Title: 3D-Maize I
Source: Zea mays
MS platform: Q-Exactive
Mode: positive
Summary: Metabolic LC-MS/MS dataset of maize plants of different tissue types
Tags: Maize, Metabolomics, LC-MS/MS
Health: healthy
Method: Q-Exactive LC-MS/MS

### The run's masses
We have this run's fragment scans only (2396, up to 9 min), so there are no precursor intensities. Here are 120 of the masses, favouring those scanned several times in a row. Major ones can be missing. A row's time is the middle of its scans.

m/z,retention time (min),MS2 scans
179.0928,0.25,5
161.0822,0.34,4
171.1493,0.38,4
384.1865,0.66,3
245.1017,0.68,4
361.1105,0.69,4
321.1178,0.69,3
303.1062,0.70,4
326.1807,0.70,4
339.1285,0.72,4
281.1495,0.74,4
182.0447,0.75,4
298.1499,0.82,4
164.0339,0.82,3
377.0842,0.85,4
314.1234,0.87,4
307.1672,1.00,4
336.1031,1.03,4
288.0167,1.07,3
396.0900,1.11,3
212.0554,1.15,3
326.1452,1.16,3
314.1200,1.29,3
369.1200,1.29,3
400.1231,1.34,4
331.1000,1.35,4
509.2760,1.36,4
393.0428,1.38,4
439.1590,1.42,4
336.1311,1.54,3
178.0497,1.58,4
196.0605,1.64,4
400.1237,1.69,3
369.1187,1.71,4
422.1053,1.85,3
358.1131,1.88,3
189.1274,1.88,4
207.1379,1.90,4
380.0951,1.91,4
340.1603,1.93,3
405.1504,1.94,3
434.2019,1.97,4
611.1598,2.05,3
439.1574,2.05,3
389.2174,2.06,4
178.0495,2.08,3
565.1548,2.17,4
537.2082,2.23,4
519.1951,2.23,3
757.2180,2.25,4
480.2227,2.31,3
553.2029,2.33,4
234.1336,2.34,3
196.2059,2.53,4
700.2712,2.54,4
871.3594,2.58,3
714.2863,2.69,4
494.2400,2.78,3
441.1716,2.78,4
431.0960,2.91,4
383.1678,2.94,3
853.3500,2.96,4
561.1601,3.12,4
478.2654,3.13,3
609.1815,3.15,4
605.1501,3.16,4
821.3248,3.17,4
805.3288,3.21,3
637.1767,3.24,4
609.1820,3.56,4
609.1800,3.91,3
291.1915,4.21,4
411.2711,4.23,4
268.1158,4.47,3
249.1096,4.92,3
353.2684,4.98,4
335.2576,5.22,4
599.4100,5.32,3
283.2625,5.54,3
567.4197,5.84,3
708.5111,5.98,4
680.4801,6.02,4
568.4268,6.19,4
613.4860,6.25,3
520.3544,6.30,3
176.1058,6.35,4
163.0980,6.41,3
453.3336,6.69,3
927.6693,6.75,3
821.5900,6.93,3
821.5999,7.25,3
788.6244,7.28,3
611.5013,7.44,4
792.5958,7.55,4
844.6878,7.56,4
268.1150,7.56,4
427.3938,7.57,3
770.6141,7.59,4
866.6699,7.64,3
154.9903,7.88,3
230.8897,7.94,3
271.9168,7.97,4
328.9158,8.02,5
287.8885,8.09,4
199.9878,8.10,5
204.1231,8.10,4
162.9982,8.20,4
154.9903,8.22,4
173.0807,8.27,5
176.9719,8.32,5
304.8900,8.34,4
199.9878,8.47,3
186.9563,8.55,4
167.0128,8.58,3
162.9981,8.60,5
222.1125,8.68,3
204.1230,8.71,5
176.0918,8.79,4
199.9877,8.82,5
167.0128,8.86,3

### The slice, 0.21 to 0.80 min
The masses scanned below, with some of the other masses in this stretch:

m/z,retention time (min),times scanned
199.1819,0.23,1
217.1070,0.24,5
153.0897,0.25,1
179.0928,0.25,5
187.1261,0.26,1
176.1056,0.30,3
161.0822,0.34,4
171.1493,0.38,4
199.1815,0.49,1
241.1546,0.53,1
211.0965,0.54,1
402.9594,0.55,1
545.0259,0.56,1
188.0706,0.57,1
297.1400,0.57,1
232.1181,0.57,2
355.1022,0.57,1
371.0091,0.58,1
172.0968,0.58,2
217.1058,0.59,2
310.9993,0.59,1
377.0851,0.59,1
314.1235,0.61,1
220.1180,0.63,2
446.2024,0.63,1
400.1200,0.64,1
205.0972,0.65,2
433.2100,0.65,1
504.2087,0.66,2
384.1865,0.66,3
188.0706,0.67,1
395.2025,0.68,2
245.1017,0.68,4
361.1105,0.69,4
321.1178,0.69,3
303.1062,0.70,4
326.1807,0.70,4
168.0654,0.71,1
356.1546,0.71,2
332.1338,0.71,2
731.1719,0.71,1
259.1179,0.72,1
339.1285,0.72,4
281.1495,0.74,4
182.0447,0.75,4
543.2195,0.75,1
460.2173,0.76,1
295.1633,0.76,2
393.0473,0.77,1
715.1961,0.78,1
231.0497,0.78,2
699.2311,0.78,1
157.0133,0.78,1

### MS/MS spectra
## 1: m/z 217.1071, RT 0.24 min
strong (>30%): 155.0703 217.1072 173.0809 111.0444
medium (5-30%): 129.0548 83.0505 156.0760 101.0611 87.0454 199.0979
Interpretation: Ion formula C10H17O5+; adduct and structure open. Confidence 0.99.
Annotated peaks: 111.0444 C6H7O2+; 129.0548 C6H9O3+ (loss of C4H8O2); 155.0703 C8H11O3+ (loss of C2H6O2); 173.0809 C8H13O4+ (loss of C2H4O); 199.0979 C10H15O4+ (loss of H2O); 217.1072 C10H17O5+ (precursor)

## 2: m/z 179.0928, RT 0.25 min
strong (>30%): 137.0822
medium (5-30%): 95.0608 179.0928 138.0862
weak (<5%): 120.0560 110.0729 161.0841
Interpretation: Ion formula C8H11N4O+; adduct and structure open. Confidence 1.00.
Annotated peaks: 95.0608 C5H7N2+ (loss of C3H4N2O); 120.0560 C6H6N3+ (loss of C2H5NO); 137.0822 C6H9N4+ (loss of C2H2O); 179.0928 C8H11N4O+ (precursor)

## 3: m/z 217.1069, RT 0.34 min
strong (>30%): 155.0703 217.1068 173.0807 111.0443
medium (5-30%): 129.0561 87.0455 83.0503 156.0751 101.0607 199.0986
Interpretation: Ion formula C10H17O5+; adduct and structure open. Confidence 0.99.
Annotated peaks: 101.0607 C5H9O2+; 111.0443 C6H7O2+; 155.0703 C8H11O3+ (loss of C2H6O2); 173.0807 C8H13O4+ (loss of C2H4O); 217.1068 C10H17O5+ (precursor)

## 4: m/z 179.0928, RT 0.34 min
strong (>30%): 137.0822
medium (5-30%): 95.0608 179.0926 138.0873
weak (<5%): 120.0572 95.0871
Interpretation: Ion formula C8H11N4O+; adduct and structure open. Confidence 1.00.
Annotated peaks: 95.0608 C5H7N2+ (loss of C3H4N2O); 137.0822 C6H9N4+ (loss of C2H2O); 179.0926 C8H11N4O+ (precursor)

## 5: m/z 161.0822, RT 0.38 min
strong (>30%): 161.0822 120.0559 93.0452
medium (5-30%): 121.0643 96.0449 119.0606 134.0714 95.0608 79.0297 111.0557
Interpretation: Ion formula C8H9N4+; adduct and structure open. Confidence 1.00.
Annotated peaks: 79.0297 C4H3N2+ (loss of C4H6N2); 93.0452 C5H5N2+ (loss of C3H4N2); 95.0608 C5H7N2+ (loss of C3H2N2); 119.0606 C7H7N2+ (loss of CH2N2); 120.0559 C6H6N3+ (loss of C2H3N); 121.0643 C6H7N3+•; 134.0714 C7H8N3+ (loss of HCN); 161.0822 C8H9N4+ (precursor)

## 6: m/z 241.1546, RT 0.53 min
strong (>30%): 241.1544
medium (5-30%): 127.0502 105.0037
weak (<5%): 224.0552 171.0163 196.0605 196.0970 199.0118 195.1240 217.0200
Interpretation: Best ion formula, uncertain: C12H21N2O3+.

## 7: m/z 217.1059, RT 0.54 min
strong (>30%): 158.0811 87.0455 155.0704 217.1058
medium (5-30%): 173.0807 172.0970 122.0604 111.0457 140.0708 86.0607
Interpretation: Best ion formula, uncertain: C10H17O5+. A better scan would help confirm this. Some main peaks are unassigned, so the spectrum may be mixed.

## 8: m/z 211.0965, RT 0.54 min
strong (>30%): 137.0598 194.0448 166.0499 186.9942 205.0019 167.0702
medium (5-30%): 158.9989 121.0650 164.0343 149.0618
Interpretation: Ion formula C11H15O4+; adduct and structure open. Some main peaks are unassigned, so the spectrum may be mixed.

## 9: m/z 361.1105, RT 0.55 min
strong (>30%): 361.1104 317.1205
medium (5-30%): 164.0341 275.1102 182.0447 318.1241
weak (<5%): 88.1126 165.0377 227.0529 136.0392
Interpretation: C13H22NaO10+; most likely C13H22O10 as [M+Na]+. No structure assigned. Confidence 0.80.
Annotated peaks: 227.0529 C8H12NaO6+; 275.1102 C10H20NaO7+ (loss of C3H2O3); 317.1205 C12H22NaO8+ (loss of CO2); 361.1104 C13H22NaO10+ (precursor)
Possible structures for C13H22O10 [M+Na]+ (probability): CC(O)C(C)OC1OC(COC(=O)CC(=O)O)C(O)C(O)C1O (in silico): 0.14; something else: 0.86

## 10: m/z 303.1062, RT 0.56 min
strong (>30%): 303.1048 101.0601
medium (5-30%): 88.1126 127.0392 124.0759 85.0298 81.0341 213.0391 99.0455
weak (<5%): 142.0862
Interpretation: Fragments with one fitting formula: 101.0601 C5H9O2+, 88.1126 C5H14N+, 81.0341 C5H5O+. No formula scored well. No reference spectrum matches.

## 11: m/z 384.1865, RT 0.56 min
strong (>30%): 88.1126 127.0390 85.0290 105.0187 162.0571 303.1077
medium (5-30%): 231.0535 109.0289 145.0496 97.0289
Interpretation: Ion formula C15H30NO10+; adduct and structure open. Confidence 0.93.
Annotated peaks: 85.0290 C4H5O2+; 97.0289 C5H5O2+; 105.0187 C3H5O4+; 109.0289 C6H5O2+; 127.0390 C6H7O3+; 145.0496 C6H9O4+; 303.1077 C13H19O8+

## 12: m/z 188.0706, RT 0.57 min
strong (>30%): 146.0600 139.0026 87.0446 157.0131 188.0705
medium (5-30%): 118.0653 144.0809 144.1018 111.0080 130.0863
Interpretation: Best ion formula, uncertain: C11H10NO2+.

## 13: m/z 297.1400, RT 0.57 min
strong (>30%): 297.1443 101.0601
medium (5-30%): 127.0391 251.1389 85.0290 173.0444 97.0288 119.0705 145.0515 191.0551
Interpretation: Fragments with one fitting formula: 97.0288 C5H5O2+, 85.0290 C4H5O2+. No formula scored well. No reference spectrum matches.

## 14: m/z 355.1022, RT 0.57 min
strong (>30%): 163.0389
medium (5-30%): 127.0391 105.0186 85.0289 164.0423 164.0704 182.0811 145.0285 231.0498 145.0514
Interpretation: Tentative: Chlorogenic Acid (C16H18O9, [M+H]+), O=C(C=Cc1ccc(O)c(O)c1)OC1CC(O)(C(=O)O)CC(O)C1O, or a close isomer. The isomer Cryptochlorogenic acid (O=C(C=Cc1ccc(O)c(O)c1)OC1C(O)CC(O)(C(=O)O)CC1O) fits about as well.
Annotated peaks: 145.0285 C9H5O2+; 163.0389 C9H7O3+

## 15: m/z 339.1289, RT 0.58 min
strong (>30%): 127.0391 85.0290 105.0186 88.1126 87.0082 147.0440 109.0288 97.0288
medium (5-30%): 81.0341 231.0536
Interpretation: Comes out with scan 9, and the two masses fit one molecule, C13H22O10, as [M+Na]+ there and [M+H]+ here. That would make the ion C13H23O10+.
Annotated peaks: 81.0341 C5H5O+; 85.0290 C4H5O2+; 87.0082 C3H3O3+; 97.0288 C5H5O2+; 105.0186 C3H5O4+; 109.0288 C6H5O2+; 127.0391 C6H7O3+; 147.0440 C9H7O2+

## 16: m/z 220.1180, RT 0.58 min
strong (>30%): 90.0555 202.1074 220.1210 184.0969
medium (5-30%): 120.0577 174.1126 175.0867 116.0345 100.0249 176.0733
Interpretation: [M+H]+ of C9H17NO5; best candidate, uncertain: pantothenic acid, CC(C)(CO)C(O)C(=O)NCCC(=O)O. Confidence 0.58.
Annotated peaks: 90.0555 C3H8NO2+; 116.0345 C4H6NO3+; 120.0577 C8H8O+•; 174.1126 C8H16NO3+ (loss of CH2O2); 184.0969 C9H14NO3+ (loss of 2 H2O); 202.1074 C9H16NO4+ (loss of H2O); 220.1210 C9H18NO5+ (precursor)
Possible structures for C9H17NO5 [M+H]+ (probability): pantothenic acid, CC(C)(CO)C(O)C(=O)NCCC(=O)O: 0.58; something else: 0.42

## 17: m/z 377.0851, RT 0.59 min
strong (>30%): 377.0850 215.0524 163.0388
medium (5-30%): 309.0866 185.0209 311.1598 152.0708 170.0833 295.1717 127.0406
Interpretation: Elutes with scan 14, and the two masses fit one molecule, C16H18O9, as [M+H]+ there and [M+Na]+ here. Tentatively Chlorogenic Acid, O=C(C=Cc1ccc(O)c(O)c1)OC1CC(O)(C(=O)O)CC(O)C1O or a related isomer (C16H18O9, [M+Na]+).

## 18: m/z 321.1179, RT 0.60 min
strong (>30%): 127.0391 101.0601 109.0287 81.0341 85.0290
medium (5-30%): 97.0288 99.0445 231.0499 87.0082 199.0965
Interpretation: C13H21O9+; most likely C13H20O9 as [M+H]+. No structure assigned. Confidence 0.81.
Annotated peaks: 81.0341 C5H5O+; 85.0290 C4H5O2+; 87.0082 C3H3O3+; 97.0288 C5H5O2+; 99.0445 C5H7O2+; 101.0601 C5H9O2+; 109.0287 C6H5O2+; 127.0391 C6H7O3+; 199.0965 C10H15O4+; 231.0499 C9H11O7+ (loss of C4H10O2)

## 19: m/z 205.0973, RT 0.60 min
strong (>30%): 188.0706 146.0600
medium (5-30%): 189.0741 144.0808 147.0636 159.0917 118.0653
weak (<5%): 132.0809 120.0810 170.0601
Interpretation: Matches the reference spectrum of Tryptophan. Formula C11H12N2O2, ion [M+H]+, structure NC(Cc1c[nH]c2ccccc12)C(=O)O. The isomer O=C(O)CNCc1c[nH]c2ccccc12 fits about as well.
Annotated peaks: 118.0653 C8H8N+ (loss of C3H5NO2); 132.0809 C9H10N+ (loss of C2H3NO2); 144.0808 C10H10N+ (loss of CH3NO2); 146.0600 C9H8NO+ (loss of C2H5NO); 159.0917 C10H11N2+ (loss of CH2O2); 170.0601 C11H8NO+ (loss of H2O + NH3); 188.0706 C11H10NO2+ (loss of NH3)

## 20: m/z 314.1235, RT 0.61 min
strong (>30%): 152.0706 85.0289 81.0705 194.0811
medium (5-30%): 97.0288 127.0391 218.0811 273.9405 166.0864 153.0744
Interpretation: C14H20NO7+; most likely C14H19NO7 as [M+H]+. No structure assigned. Confidence 0.90.
Annotated peaks: 81.0705 C6H9+; 85.0289 C4H5O2+; 97.0288 C5H5O2+; 127.0391 C6H7O3+; 152.0706 C8H10NO2+; 166.0864 C9H12NO2+; 194.0811 C10H12NO3+; 218.0811 C12H12NO3+
Possible structures for C14H19NO7 [M+H]+ (probability): O=C1C2CC=CCC2C(=O)N1C1OC(CO)C(O)C(O)C1O (in silico): 0.20; something else: 0.80

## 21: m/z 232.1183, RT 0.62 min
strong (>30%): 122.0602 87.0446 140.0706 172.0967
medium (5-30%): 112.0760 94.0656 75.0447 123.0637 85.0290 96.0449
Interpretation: Best ion formula, uncertain: C10H18NO5+. Confidence 0.81.
Annotated peaks: 75.0447 C3H7O2+; 85.0290 C4H5O2+; 87.0446 C4H7O2+; 94.0656 C6H8N+; 96.0449 C5H6NO+; 112.0760 C6H10NO+; 122.0602 C7H8NO+; 140.0706 C7H10NO2+ (loss of C3H8O3); 172.0967 C8H14NO3+ (loss of C2H4O2)
Possible structures for C10H17NO5 [M+H]+ (probability): 2-[acetyl(2-acetyloxyethyl)amino]ethyl acetate, CC(=O)OCCN(CCOC(C)=O)C(C)=O: 0.20; something else: 0.80

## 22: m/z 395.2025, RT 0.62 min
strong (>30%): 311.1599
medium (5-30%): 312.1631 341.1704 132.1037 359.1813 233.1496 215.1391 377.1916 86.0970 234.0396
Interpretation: C16H31N2O9+; most likely C16H30N2O9 as [M+H]+. No structure assigned. Confidence 0.87. Likely class: Carboxylic acids and derivatives.
Annotated peaks: 86.0970 C5H12N+; 215.1391 C10H19N2O3+; 233.1496 C10H21N2O4+; 311.1599 C15H23N2O5+; 341.1704 C16H25N2O6+ (loss of 3 H2O); 359.1813 C16H27N2O7+ (loss of 2 H2O); 377.1916 C16H29N2O8+ (loss of H2O)

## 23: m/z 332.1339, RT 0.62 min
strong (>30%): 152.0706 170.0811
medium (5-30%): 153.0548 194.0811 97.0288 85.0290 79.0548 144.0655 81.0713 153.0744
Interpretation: Ion formula C14H22NO8+; adduct and structure open. Confidence 1.00.
Annotated peaks: 79.0548 C6H7+; 85.0290 C4H5O2+; 97.0288 C5H5O2+; 144.0655 C6H10NO3+; 152.0706 C8H10NO2+; 153.0548 C8H9O3+; 170.0811 C8H12NO3+; 194.0811 C10H12NO3+

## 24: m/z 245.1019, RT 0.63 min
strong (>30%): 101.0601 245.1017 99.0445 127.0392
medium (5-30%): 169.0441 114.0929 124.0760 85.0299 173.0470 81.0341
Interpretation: Best ion formula, uncertain: C11H17O6+. Confidence 0.63.
Annotated peaks: 81.0341 C5H5O+; 99.0445 C5H7O2+; 101.0601 C5H9O2+; 127.0392 C6H7O3+; 245.1017 C11H17O6+ (precursor)

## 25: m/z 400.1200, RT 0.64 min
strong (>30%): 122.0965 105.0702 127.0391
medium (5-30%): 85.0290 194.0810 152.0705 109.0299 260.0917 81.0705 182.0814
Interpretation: Fragments with one fitting formula: 122.0965 C8H12N+, 105.0702 C8H9+, 85.0290 C4H5O2+, 81.0705 C6H9+. Tentative formulas, best first: C21H19FNO6+, score 0.11. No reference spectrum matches.

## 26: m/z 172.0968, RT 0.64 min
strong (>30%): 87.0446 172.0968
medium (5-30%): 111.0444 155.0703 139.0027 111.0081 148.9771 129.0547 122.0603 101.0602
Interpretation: Best ion formula, uncertain: C8H14NO3+. Confidence 0.80.
Annotated peaks: 87.0446 C4H7O2+ (loss of C4H7NO); 101.0602 C5H9O2+ (loss of C3H5NO); 111.0444 C6H7O2+ (loss of C2H7NO); 122.0603 C7H8NO+; 129.0547 C6H9O3+ (loss of C2H5N); 155.0703 C8H11O3+ (loss of NH3); 172.0968 C8H14NO3+ (precursor)

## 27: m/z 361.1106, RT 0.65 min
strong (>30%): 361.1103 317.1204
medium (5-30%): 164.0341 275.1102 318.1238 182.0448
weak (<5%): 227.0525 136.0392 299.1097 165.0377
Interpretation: C13H22NaO10+; most likely C13H22O10 as [M+Na]+. No structure assigned. Confidence 0.97.
Annotated peaks: 227.0525 C8H12NaO6+; 275.1102 C10H20NaO7+ (loss of C3H2O3); 299.1097 C12H20NaO7+ (loss of CH2O3); 317.1204 C12H22NaO8+ (loss of CO2); 361.1103 C13H22NaO10+ (precursor)

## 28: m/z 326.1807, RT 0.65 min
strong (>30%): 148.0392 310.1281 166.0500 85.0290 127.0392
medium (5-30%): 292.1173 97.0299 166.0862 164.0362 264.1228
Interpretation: Best ion formula, uncertain: C13H28NO8+. The call may need more than this one scan. Confidence 0.62.
Annotated peaks: 85.0290 C4H5O2+; 127.0392 C6H7O3+; 166.0500 C8H8NO3+; 166.0862 C9H12NO2+

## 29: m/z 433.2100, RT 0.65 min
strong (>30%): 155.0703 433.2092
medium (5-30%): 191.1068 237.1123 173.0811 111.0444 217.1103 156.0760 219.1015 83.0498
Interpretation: Fragments with one fitting formula: 111.0444 C6H7O2+, 83.0498 C5H7O+. No formula scored well. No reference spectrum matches.

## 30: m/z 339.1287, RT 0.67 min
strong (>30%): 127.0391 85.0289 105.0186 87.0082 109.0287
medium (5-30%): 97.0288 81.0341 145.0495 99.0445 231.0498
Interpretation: Appears at about the same time as scan 9, and the two masses fit one molecule, C13H22O10, as [M+Na]+ there and [M+H]+ here. That would make the ion C13H23O10+.
Annotated peaks: 81.0341 C5H5O+; 85.0289 C4H5O2+; 87.0082 C3H3O3+; 97.0288 C5H5O2+; 99.0445 C5H7O2+; 105.0186 C3H5O4+; 109.0287 C6H5O2+; 127.0391 C6H7O3+; 145.0495 C6H9O4+

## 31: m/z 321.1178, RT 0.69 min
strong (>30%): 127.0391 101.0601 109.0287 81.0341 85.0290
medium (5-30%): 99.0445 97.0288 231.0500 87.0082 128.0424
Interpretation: Ion formula C13H21O9+; adduct and structure open. Confidence 0.99.
Annotated peaks: 81.0341 C5H5O+; 85.0290 C4H5O2+; 87.0082 C3H3O3+; 97.0288 C5H5O2+; 99.0445 C5H7O2+; 101.0601 C5H9O2+; 109.0287 C6H5O2+; 127.0391 C6H7O3+; 231.0500 C9H11O7+ (loss of C4H10O2)

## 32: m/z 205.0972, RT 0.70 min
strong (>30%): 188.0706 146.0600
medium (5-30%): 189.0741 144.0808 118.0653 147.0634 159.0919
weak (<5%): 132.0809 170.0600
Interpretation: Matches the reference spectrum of Tryptophan. Formula C11H12N2O2, ion [M+H]+, structure NC(Cc1c[nH]c2ccccc12)C(=O)O. The spectrum does not separate it from O=C(O)CNCc1c[nH]c2ccccc12.
Annotated peaks: 118.0653 C8H8N+ (loss of C3H5NO2); 132.0809 C9H10N+ (loss of C2H3NO2); 144.0808 C10H10N+ (loss of CH3NO2); 146.0600 C9H8NO+ (loss of C2H5NO); 159.0919 C10H11N2+ (loss of CH2O2); 170.0600 C11H8NO+ (loss of H2O + NH3); 188.0706 C11H10NO2+ (loss of NH3)

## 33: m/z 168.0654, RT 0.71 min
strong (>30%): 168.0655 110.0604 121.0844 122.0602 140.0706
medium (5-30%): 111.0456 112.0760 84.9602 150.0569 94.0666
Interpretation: C8H10NO3+; most likely C8H9NO3 as [M+H]+. No structure assigned. Confidence 0.86.
Annotated peaks: 110.0604 C6H8NO+ (loss of C2H2O2); 112.0760 C6H10NO+ (loss of C2O2); 122.0602 C7H8NO+ (loss of CH2O2); 140.0706 C7H10NO2+ (loss of CO); 168.0655 C8H10NO3+ (precursor)

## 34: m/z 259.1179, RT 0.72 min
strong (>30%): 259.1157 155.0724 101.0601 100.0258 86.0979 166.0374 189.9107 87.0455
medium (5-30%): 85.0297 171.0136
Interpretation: Fragments with one fitting formula: 101.0601 C5H9O2+. No formula scored well. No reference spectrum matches.

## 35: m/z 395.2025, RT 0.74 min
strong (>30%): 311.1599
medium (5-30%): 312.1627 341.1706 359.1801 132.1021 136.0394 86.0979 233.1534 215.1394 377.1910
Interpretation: C16H31N2O9+; most likely C16H30N2O9 as [M+H]+. No structure assigned. Confidence 0.87.
Annotated peaks: 132.1021 C6H14NO2+; 136.0394 C7H6NO2+; 215.1394 C10H19N2O3+; 233.1534 C15H21O2+; 311.1599 C15H23N2O5+; 341.1706 C16H25N2O6+ (loss of 3 H2O); 377.1910 C16H29N2O8+ (loss of H2O)

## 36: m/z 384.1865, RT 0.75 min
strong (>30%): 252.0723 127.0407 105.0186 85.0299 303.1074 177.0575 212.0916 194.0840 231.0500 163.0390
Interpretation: Ion formula C15H30NO10+; adduct and structure open.

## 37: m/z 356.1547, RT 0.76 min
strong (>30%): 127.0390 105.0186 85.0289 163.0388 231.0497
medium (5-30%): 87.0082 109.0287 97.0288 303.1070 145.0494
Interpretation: This mass peaks at the same time as that of scan 9, and the two masses fit one molecule, C13H22O10, as [M+Na]+ there and [M+NH4]+ here. That would make the ion C13H26NO10+.
Annotated peaks: 85.0289 C4H5O2+; 87.0082 C3H3O3+; 97.0288 C5H5O2+; 105.0186 C3H5O4+; 109.0287 C6H5O2+; 127.0390 C6H7O3+; 145.0494 C6H9O4+; 163.0388 C9H7O3+; 303.1070 C13H19O8+ (loss of 2 H2O + NH3)

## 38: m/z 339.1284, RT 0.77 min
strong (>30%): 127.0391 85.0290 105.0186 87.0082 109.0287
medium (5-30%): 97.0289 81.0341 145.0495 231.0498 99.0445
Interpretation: This mass peaks at the same time as that of scan 9, and together they fit one molecule, C13H22O10, as [M+Na]+ there and [M+H]+ here. So this ion is probably C13H23O10+.
Annotated peaks: 81.0341 C5H5O+; 85.0290 C4H5O2+; 87.0082 C3H3O3+; 97.0289 C5H5O2+; 99.0445 C5H7O2+; 105.0186 C3H5O4+; 109.0287 C6H5O2+; 127.0391 C6H7O3+; 145.0495 C6H9O4+

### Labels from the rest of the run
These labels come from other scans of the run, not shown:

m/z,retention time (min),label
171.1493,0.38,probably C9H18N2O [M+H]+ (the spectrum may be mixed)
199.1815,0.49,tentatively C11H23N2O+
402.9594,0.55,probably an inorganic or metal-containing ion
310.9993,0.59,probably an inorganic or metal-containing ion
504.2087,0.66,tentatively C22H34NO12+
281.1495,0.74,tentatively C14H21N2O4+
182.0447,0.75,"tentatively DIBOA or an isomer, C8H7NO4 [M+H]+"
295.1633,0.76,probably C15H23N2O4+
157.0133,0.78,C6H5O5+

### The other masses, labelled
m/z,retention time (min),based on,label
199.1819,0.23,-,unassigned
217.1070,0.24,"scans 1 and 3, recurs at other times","C10H17O5+ (perhaps background, or a peak's tail)"
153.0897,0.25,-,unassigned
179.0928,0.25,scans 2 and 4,C8H11N4O+
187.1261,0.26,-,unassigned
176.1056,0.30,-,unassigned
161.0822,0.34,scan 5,C8H9N4+
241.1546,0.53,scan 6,tentatively C12H21N2O3+
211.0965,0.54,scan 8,probably C11H15O4+ (the spectrum may be mixed)
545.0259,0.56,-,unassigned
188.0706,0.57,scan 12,tentatively C11H10NO2+
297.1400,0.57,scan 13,unassigned
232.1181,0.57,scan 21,tentatively C10H18NO5+
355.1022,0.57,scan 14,"tentatively Chlorogenic Acid or an isomer, C16H18O9 [M+H]+"
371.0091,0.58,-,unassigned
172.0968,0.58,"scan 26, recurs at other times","tentatively C8H14NO3+ (perhaps background, or a peak's tail)"
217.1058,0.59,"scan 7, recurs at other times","tentatively C10H17O5+ (the spectrum may be mixed) (perhaps background, or a peak's tail)"
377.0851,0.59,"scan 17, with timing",probably [M+Na]+ of the molecule that gives 355.1022 (tentatively Chlorogenic Acid or an isomer)
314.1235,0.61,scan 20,probably C14H19NO7 [M+H]+
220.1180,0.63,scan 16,"tentatively pantothenic acid, C9H17NO5 [M+H]+"
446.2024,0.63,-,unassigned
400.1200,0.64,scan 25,unassigned
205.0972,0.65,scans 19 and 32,"putatively Tryptophan or an isomer, C11H12N2O2 [M+H]+"
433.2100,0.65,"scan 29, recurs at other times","unassigned (perhaps background, or a peak's tail)"
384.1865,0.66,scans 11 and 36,C15H30NO10+
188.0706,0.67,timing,probably [M+H-NH3]+ of the molecule that gives 205.0972 (putatively Tryptophan or an isomer)
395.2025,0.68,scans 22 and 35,probably C16H30N2O9 [M+H]+
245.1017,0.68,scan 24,tentatively C11H17O6+
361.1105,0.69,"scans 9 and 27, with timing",probably [M+Na]+ of the molecule that gives 339.1285 (C13H22O10)
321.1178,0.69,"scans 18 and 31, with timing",probably [M+H-H2O]+ of the molecule that gives 339.1285 (C13H22O10)
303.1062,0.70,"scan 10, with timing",probably [M+H-2H2O]+ of the molecule that gives 339.1285 (C13H22O10)
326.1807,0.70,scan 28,tentatively C13H28NO8+
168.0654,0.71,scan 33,probably C8H9NO3 [M+H]+
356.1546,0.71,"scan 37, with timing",probably [M+NH4]+ of the molecule that gives 339.1285 (C13H22O10)
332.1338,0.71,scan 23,C14H22NO8+
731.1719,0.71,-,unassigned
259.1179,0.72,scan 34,unassigned
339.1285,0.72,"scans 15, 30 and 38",probably C13H22O10 [M+H]+
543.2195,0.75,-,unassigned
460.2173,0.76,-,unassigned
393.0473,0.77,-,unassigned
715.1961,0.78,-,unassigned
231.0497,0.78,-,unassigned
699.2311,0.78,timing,probably [2M+Na]+ of the molecule that gives 339.1285 (C13H22O10)

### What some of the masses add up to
- At 0.57 min, 2 masses probably come from one molecule, tentatively Chlorogenic Acid or an isomer (C16H18O9): 355.1022 [M+H]+ and 377.0851 [M+Na]+.
- At 0.65 min, 2 masses probably come from one molecule, putatively Tryptophan or an isomer (C11H12N2O2): 205.0972 [M+H]+ and 188.0706 [M+H-NH3]+.
- At 0.72 min, 6 masses probably come from one molecule, C13H22O10: 339.1285 [M+H]+, 361.1105 [M+Na]+, 356.1546 [M+NH4]+, 321.1178 [M+H-H2O]+, 303.1062 [M+H-2H2O]+ and 699.2311 [2M+Na]+.